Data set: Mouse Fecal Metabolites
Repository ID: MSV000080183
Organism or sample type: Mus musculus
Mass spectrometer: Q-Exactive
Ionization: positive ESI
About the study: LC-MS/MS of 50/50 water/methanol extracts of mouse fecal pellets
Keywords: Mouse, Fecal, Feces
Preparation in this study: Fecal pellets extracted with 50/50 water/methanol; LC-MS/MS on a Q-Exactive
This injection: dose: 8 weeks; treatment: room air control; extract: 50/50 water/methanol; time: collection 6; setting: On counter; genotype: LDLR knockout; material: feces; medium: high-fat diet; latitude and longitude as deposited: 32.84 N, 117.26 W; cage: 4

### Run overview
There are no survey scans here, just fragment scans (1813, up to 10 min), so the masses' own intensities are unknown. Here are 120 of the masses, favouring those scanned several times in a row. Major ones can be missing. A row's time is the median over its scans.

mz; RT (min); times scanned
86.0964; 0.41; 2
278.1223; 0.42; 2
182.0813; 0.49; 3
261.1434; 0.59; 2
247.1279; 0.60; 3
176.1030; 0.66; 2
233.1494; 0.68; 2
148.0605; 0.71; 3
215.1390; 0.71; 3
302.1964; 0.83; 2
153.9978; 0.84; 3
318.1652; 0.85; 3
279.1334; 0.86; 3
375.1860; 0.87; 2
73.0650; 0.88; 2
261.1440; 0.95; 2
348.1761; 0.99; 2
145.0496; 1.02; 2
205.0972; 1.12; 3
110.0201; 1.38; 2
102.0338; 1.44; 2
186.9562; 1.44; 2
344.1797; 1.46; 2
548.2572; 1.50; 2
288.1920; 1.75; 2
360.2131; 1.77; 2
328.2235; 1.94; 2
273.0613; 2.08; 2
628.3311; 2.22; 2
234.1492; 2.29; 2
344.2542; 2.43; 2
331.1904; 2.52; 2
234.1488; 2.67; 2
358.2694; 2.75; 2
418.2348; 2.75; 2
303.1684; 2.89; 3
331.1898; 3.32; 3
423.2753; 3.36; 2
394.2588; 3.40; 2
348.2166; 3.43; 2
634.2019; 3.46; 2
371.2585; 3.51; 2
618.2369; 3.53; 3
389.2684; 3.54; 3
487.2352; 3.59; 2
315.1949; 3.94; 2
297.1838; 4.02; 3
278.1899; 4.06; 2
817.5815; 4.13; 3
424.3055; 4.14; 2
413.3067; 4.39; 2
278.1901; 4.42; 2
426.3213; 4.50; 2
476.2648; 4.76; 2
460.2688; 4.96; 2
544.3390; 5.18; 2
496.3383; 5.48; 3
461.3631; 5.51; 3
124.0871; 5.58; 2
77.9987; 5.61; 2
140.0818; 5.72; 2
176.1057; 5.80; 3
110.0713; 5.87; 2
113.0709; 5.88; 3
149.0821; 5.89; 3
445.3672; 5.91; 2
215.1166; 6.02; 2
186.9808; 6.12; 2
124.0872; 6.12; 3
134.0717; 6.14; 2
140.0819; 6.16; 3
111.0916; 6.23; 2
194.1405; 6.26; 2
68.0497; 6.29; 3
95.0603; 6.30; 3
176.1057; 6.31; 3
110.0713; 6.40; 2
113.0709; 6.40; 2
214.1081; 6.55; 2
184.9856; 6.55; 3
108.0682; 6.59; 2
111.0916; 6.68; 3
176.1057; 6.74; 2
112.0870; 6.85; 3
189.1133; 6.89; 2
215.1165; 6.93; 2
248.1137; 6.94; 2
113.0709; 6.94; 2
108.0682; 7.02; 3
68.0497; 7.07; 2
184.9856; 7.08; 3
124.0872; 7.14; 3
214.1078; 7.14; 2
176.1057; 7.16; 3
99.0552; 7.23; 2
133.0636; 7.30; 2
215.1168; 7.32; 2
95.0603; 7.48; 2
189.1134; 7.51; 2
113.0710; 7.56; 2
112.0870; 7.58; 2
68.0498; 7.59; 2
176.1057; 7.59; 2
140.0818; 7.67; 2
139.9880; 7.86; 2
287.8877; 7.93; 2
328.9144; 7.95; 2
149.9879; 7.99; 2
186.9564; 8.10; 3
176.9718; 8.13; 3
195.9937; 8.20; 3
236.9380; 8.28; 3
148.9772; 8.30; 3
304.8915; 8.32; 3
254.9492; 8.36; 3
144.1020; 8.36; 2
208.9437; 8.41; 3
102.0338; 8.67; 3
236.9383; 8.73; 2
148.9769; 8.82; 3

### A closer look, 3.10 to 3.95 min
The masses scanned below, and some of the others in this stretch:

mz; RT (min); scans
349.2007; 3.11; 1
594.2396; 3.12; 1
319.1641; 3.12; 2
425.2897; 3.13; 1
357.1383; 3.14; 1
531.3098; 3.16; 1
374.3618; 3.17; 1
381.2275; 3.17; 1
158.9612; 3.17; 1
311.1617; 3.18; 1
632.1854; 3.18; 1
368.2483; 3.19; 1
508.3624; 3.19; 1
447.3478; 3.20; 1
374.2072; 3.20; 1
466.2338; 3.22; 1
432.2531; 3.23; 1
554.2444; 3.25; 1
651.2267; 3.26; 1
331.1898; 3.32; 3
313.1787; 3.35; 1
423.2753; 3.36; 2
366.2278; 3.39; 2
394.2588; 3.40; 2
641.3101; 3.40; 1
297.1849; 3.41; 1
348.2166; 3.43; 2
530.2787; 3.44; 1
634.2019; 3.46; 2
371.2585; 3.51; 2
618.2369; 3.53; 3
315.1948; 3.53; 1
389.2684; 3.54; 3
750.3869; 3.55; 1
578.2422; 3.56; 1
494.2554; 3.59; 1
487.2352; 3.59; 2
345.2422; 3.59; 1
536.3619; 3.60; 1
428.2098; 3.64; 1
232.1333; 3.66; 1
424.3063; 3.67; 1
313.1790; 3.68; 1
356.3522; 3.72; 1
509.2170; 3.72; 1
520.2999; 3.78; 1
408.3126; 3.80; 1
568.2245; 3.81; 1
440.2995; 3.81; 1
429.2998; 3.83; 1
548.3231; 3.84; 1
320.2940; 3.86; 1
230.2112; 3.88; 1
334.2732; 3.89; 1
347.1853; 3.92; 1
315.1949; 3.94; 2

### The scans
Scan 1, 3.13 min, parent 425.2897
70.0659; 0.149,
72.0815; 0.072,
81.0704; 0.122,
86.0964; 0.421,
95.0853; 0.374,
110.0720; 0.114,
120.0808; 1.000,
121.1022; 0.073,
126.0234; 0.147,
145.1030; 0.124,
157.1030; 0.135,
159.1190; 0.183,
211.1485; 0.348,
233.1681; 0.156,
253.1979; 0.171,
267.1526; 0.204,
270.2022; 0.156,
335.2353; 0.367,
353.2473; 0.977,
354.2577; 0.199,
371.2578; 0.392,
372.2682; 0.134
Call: Neutral losses: 3 H2O to 371.2578. Low-mass fragments fit 121.1022 C9H13+, 120.0808 C8H10N+, 95.0853 C7H11+, 86.0964 C5H12N+, 81.0704 C6H9+, 72.0815 C4H10N+, 70.0659 C4H8N+.

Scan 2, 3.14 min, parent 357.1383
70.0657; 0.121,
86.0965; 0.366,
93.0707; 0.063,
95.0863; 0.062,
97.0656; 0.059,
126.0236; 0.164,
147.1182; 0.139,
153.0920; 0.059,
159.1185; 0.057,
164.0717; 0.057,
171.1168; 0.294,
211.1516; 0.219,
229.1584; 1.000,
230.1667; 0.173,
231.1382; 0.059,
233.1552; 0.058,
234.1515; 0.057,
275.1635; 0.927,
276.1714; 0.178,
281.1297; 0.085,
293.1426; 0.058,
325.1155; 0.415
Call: Low-mass fragments fit 171.1168 C13H15+, 153.0920 C9H13O2+, 97.0656 C6H9O+, 95.0863 C7H11+, 93.0707 C7H9+, 86.0965 C5H12N+, 70.0657 C4H8N+.

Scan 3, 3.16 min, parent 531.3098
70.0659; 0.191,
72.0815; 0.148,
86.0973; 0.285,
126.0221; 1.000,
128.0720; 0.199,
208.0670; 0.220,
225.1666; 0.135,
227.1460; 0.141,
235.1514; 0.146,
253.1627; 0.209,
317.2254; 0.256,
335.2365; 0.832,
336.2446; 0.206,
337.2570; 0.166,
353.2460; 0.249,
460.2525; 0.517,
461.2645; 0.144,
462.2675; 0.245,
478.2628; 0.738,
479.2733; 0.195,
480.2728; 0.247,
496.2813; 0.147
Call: [M+NH4]+ of C26H43NO7S; a weak lead is 7-oxo-taurodeoxycholate, CC(CCC(=O)NCCS(=O)(=O)O)C1CCC2C3C(=O)CC4CC(O)CCC4(C)C3CC(O)C12C or something close to it.
Possible structures for C26H43NO7S [M+NH4]+ (probability):
39% 7-oxo-taurodeoxycholate, CC(CCC(=O)NCCS(=O)(=O)O)C1CCC2C3C(=O)CC4CC(O)CCC4(C)C3CC(O)C12C
61% other
Peaks:
70.0659 C4H8N+
72.0815 C4H10N+
86.0973 C5H12N+
126.0221 C2H8NO3S+
208.0670 C10H12N2OS+•
225.1666 C14H25S+
227.1460 C13H23OS+
235.1514 C15H23S+
253.1627 C15H25OS+
460.2525 C26H38NO4S+
478.2628 C26H40NO5S+ (loss of 2 H2O + NH3)

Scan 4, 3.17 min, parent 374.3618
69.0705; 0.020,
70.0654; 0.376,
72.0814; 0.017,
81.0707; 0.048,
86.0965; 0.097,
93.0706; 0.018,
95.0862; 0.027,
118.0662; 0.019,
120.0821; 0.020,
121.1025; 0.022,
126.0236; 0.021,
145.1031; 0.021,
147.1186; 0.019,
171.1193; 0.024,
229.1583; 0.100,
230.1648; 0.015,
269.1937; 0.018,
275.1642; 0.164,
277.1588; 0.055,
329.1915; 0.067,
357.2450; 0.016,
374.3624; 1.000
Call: Low-mass fragments fit 95.0862 C7H11+, 86.0965 C5H12N+, 81.0707 C6H9+, 70.0654 C4H8N+, 69.0705 C5H9+.

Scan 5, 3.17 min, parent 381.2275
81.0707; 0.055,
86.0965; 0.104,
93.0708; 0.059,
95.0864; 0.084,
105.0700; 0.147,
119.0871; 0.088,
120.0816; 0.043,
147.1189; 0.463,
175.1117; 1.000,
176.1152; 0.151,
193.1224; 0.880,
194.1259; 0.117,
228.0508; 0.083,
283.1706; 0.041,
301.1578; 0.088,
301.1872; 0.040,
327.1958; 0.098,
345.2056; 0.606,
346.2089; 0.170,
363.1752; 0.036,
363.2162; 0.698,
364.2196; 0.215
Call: Neutral losses: H2O to 363.2162, 2 H2O to 345.2056. Low-mass fragments fit 105.0700 C8H9+, 95.0864 C7H11+, 93.0708 C7H9+, 86.0965 C5H12N+, 81.0707 C6H9+. Ranked ion formulas (unconfirmed): C22H29N4O2+ 0.40.

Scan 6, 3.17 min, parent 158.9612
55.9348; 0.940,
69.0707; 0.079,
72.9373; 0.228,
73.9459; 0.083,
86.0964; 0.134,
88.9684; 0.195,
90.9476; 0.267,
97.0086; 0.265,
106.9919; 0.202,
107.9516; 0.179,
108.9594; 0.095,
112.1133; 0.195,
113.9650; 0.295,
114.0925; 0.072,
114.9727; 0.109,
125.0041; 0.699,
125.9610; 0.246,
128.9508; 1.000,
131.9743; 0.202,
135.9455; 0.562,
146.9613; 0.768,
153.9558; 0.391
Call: Likely inorganic or metal-containing ion.

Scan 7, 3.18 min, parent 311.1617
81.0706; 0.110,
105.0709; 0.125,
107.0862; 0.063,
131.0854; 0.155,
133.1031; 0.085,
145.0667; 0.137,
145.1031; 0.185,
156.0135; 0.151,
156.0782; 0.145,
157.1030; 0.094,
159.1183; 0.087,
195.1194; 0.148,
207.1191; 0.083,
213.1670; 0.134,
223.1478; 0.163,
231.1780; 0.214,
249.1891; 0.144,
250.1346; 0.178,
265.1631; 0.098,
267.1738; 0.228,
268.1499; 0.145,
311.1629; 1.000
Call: Low-mass fragments fit 131.0854 C10H11+, 107.0862 C8H11+, 81.0706 C6H9+.

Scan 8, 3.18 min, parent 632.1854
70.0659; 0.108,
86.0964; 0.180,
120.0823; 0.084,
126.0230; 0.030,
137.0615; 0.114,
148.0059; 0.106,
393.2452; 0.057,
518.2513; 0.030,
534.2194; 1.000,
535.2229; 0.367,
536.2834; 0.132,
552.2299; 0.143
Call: Neutral losses: SO3 to 552.2299. Low-mass fragments fit 86.0964 C5H12N+, 70.0659 C4H8N+.

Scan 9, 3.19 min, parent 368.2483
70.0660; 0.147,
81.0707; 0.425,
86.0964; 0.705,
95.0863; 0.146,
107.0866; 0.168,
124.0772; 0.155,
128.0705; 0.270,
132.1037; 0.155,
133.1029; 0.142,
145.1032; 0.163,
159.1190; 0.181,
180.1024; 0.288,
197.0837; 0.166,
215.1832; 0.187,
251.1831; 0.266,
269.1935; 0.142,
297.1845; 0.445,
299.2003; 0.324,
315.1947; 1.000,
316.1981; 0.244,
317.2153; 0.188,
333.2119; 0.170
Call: Neutral losses: H2O + NH3 to 333.2119. Low-mass fragments fit 95.0863 C7H11+, 86.0964 C5H12N+, 81.0707 C6H9+, 70.0660 C4H8N+.

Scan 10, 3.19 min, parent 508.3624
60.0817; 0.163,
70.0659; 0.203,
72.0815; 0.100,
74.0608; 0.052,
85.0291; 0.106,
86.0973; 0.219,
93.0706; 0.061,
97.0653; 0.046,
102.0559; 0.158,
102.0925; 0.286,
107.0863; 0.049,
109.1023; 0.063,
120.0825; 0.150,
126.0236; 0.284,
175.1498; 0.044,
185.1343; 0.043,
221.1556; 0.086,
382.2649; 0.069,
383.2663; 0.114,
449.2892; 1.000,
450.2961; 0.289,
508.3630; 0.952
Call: Tentative composition C29H50NO6+. Another ion of the same compound would help confirm this.
Peaks:
85.0291 C4H5O2+
93.0706 C7H9+
97.0653 C6H9O+
107.0863 C8H11+
383.2663 C21H37NO5+•
449.2892 C26H41O6+ (loss of C3H9N)
450.2961 C26H42O6+•
508.3630 C29H50NO6+ (precursor)

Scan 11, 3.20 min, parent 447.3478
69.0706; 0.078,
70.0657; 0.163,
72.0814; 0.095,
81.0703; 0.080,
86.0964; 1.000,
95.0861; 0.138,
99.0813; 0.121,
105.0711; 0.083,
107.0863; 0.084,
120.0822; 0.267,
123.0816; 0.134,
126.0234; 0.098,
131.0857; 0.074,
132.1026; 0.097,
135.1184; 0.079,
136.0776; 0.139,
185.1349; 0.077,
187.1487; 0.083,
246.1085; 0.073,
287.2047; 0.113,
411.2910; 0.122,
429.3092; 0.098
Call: Low-mass fragments fit 132.1026 C6H14NO2+, 131.0857 C10H11+, 107.0863 C8H11+, 99.0813 C6H11O+, 95.0861 C7H11+, 86.0964 C5H12N+, 81.0703 C6H9+, 72.0814 C4H10N+, 70.0657 C4H8N+, 69.0706 C5H9+.

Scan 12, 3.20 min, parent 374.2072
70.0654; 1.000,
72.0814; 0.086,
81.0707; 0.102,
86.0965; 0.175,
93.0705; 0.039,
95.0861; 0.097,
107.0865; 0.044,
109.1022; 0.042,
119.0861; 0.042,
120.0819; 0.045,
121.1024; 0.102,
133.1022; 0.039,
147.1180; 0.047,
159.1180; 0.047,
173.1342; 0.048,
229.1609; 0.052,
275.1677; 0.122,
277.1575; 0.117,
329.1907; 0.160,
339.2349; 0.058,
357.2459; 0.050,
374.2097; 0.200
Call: Ion C20H28N3O4+, likely [M+H]+ of C20H27N3O4; structure open.
Peaks:
70.0654 C4H8N+
72.0814 C4H10N+
81.0707 C6H9+
86.0965 C5H12N+
95.0861 C7H11+
107.0865 C8H11+
119.0861 C9H11+
277.1575 C18H19N3+•
374.2097 C20H28N3O4+ (precursor)

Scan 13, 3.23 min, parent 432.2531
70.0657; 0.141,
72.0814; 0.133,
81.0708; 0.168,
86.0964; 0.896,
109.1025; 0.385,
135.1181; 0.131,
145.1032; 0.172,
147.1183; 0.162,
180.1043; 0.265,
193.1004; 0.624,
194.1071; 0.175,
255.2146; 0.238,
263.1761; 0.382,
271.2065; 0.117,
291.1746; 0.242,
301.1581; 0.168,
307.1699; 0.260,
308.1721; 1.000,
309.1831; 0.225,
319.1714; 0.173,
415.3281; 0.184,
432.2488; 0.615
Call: Low-mass fragments fit 86.0964 C5H12N+, 81.0708 C6H9+, 72.0814 C4H10N+, 70.0657 C4H8N+.

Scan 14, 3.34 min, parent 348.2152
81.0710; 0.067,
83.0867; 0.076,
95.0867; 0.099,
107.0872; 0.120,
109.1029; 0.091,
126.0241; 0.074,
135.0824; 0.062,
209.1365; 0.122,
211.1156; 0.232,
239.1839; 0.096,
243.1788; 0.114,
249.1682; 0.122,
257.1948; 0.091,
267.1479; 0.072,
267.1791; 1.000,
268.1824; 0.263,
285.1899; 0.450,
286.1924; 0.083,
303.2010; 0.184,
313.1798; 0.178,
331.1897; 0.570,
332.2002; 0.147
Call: Neutral losses: NH3 to 331.1897, H2O + NH3 to 313.1798.

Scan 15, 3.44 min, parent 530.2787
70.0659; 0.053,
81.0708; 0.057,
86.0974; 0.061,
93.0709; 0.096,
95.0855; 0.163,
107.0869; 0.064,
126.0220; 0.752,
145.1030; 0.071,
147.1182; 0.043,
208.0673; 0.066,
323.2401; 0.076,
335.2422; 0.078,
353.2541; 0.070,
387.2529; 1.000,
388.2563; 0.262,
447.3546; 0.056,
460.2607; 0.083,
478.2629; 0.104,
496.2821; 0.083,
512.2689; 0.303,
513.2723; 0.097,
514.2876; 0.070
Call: Tentative composition C26H44NO8S+.
Peaks:
70.0659 C4H8N+
81.0708 C6H9+
86.0974 C5H12N+
93.0709 C7H9+
95.0855 C7H11+
126.0220 C2H8NO3S+
323.2401 C20H35OS+
353.2541 C17H37O7+
387.2529 C24H35O4+
512.2689 C26H42NO7S+ (loss of H2O)

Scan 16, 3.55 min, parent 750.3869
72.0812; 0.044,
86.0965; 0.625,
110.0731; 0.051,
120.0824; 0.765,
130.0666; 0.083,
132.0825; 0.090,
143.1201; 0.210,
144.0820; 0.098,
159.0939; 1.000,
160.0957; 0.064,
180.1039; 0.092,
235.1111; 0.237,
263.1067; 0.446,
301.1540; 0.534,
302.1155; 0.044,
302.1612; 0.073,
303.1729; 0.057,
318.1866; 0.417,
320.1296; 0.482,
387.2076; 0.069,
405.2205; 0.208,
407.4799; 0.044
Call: Ion C38H52N7O9+, likely [M+H]+ of C38H51N7O9; structure open.
Peaks:
72.0812 C4H10N+
86.0965 C5H12N+
235.1111 C17H15O+
263.1067 C18H15O2+
301.1540 C17H21N2O3+
302.1155 C16H12N7+
405.2205 C30H29O+

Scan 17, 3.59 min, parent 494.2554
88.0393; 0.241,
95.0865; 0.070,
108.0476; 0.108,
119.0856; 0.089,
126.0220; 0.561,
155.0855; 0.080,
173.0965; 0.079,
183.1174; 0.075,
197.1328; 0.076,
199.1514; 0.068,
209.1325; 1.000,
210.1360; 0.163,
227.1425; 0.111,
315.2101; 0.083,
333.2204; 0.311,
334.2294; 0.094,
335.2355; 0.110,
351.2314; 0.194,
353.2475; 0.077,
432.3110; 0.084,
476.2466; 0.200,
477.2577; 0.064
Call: Ion formula C26H40NO6S+; adduct and structure open.
Possible structures (probability):
12% CC(CCC(=O)NCCS(=O)(=O)O)C1CCC2C3C(O)CC4=CC(=O)CCC4(C)C3CC(O)C12C as [M+H-H2O]+ (in silico)
9% CC(CCC(=O)NCCS(=O)(=O)O)C1CCC2C3C=CC4=CC(=O)CCC4(C)C3CC(O)C12C as [M+H]+ (in silico)
79% other
Peaks:
88.0393 C3H6NO2+
95.0865 C7H11+
108.0476 C3H10NOS+
119.0856 C9H11+
126.0220 C2H8NO3S+
155.0855 C12H11+
173.0965 C12H13O+
183.1174 C14H15+
197.1328 C15H17+
199.1514 C12H23S+
209.1325 C16H17+
227.1425 C16H19O+
315.2101 C24H27+
333.2204 C24H29O+
335.2355 C24H31O+
351.2314 C24H31O2+
353.2475 C24H33O2+
476.2466 C26H38NO5S+ (loss of H2O)

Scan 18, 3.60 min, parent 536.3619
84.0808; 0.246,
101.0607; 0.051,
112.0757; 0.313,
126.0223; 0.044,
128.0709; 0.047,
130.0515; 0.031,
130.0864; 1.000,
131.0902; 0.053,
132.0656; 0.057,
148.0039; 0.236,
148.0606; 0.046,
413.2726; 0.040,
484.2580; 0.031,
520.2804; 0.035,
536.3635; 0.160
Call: Low-mass fragments fit 132.0656 C5H10NO3+, 101.0607 C5H9O2+, 84.0808 C5H10N+.

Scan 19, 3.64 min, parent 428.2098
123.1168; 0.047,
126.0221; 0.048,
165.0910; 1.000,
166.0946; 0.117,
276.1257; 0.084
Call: Ion formula C21H34NO6S+; adduct and structure open.
Peaks:
123.1168 C9H15+
126.0221 C2H8NO3S+
165.0910 C10H13O2+
276.1257 C12H22NO4S+

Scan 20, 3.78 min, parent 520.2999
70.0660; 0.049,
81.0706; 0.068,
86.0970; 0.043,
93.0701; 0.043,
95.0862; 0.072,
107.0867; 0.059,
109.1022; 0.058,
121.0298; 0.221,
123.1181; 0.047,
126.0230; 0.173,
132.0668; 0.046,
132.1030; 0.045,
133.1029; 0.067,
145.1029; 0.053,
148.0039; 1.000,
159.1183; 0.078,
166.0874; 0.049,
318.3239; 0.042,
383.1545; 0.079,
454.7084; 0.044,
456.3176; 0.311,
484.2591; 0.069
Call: Low-mass fragments fit 109.1022 C8H13+, 95.0862 C7H11+, 81.0706 C6H9+.

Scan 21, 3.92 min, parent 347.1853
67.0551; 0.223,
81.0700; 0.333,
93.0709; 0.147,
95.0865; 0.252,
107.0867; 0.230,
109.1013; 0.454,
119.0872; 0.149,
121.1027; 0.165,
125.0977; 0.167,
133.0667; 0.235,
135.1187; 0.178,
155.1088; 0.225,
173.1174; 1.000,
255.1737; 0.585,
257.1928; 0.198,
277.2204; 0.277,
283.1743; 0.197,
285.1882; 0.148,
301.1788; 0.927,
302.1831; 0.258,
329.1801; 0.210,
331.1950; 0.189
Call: Ion formula C20H27O5+; adduct and structure open. A better scan would help confirm this.
Peaks:
67.0551 C5H7+
81.0700 C6H9+
95.0865 C7H11+
109.1013 C8H13+
173.1174 C9H17O3+
255.1737 C18H23O+ (loss of C2H4O4)
301.1788 C19H25O3+ (loss of CH2O2)

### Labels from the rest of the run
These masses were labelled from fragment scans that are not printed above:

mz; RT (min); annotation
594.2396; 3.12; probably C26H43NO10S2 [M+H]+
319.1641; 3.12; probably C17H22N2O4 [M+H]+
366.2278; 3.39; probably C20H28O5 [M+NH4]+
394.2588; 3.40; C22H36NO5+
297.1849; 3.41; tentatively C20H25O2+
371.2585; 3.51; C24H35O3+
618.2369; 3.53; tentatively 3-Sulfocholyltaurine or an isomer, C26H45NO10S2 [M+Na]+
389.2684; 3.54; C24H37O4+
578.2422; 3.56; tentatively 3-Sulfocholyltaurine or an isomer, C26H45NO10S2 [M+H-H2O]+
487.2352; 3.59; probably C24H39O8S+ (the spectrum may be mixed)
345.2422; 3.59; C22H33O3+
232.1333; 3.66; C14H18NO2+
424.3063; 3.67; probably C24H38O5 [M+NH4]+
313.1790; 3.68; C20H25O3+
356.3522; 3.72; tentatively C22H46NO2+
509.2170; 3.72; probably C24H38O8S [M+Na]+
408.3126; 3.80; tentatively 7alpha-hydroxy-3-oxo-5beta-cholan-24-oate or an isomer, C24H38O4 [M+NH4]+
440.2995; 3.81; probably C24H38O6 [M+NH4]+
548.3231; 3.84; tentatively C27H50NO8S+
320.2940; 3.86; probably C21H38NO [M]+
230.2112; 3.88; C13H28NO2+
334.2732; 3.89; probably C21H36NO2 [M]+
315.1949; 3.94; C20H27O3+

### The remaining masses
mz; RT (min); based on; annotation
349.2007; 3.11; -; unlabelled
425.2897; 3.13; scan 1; unlabelled
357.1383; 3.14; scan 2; unlabelled
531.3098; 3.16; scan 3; tentatively 7-oxo-taurodeoxycholate or an isomer, C26H43NO7S [M+NH4]+
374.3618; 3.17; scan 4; unlabelled
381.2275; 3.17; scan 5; unlabelled
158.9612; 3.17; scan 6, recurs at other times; probably an inorganic or metal-containing ion (perhaps background, or a peak's tail)
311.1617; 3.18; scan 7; unlabelled
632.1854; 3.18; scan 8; unlabelled
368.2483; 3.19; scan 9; unlabelled
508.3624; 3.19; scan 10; tentatively C29H50NO6+
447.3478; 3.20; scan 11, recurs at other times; unlabelled (perhaps background, or a peak's tail)
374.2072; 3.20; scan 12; probably C20H27N3O4 [M+H]+
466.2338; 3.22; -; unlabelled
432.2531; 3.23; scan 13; unlabelled
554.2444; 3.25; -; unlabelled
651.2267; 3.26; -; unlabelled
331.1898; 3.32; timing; probably [M+H-H2O]+ of the molecule that gives 366.2278 (C20H28O5)
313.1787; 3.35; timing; probably [M+H-2H2O]+ of the molecule that gives 366.2278 (C20H28O5)
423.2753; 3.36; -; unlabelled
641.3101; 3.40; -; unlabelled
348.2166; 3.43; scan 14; unlabelled
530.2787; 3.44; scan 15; tentatively C26H44NO8S+
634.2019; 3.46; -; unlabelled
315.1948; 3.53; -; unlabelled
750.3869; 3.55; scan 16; probably C38H51N7O9 [M+H]+
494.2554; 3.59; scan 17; C26H40NO6S+
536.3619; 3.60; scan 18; unlabelled
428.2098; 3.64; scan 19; C21H34NO6S+
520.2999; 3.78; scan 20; unlabelled
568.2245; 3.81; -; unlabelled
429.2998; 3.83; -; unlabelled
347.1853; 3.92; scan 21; probably C20H27O5+

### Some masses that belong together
- At 3.39 min, 3 masses probably come from one molecule, C20H28O5: 366.2278 [M+NH4]+, 331.1898 [M+H-H2O]+ and 313.1787 [M+H-2H2O]+.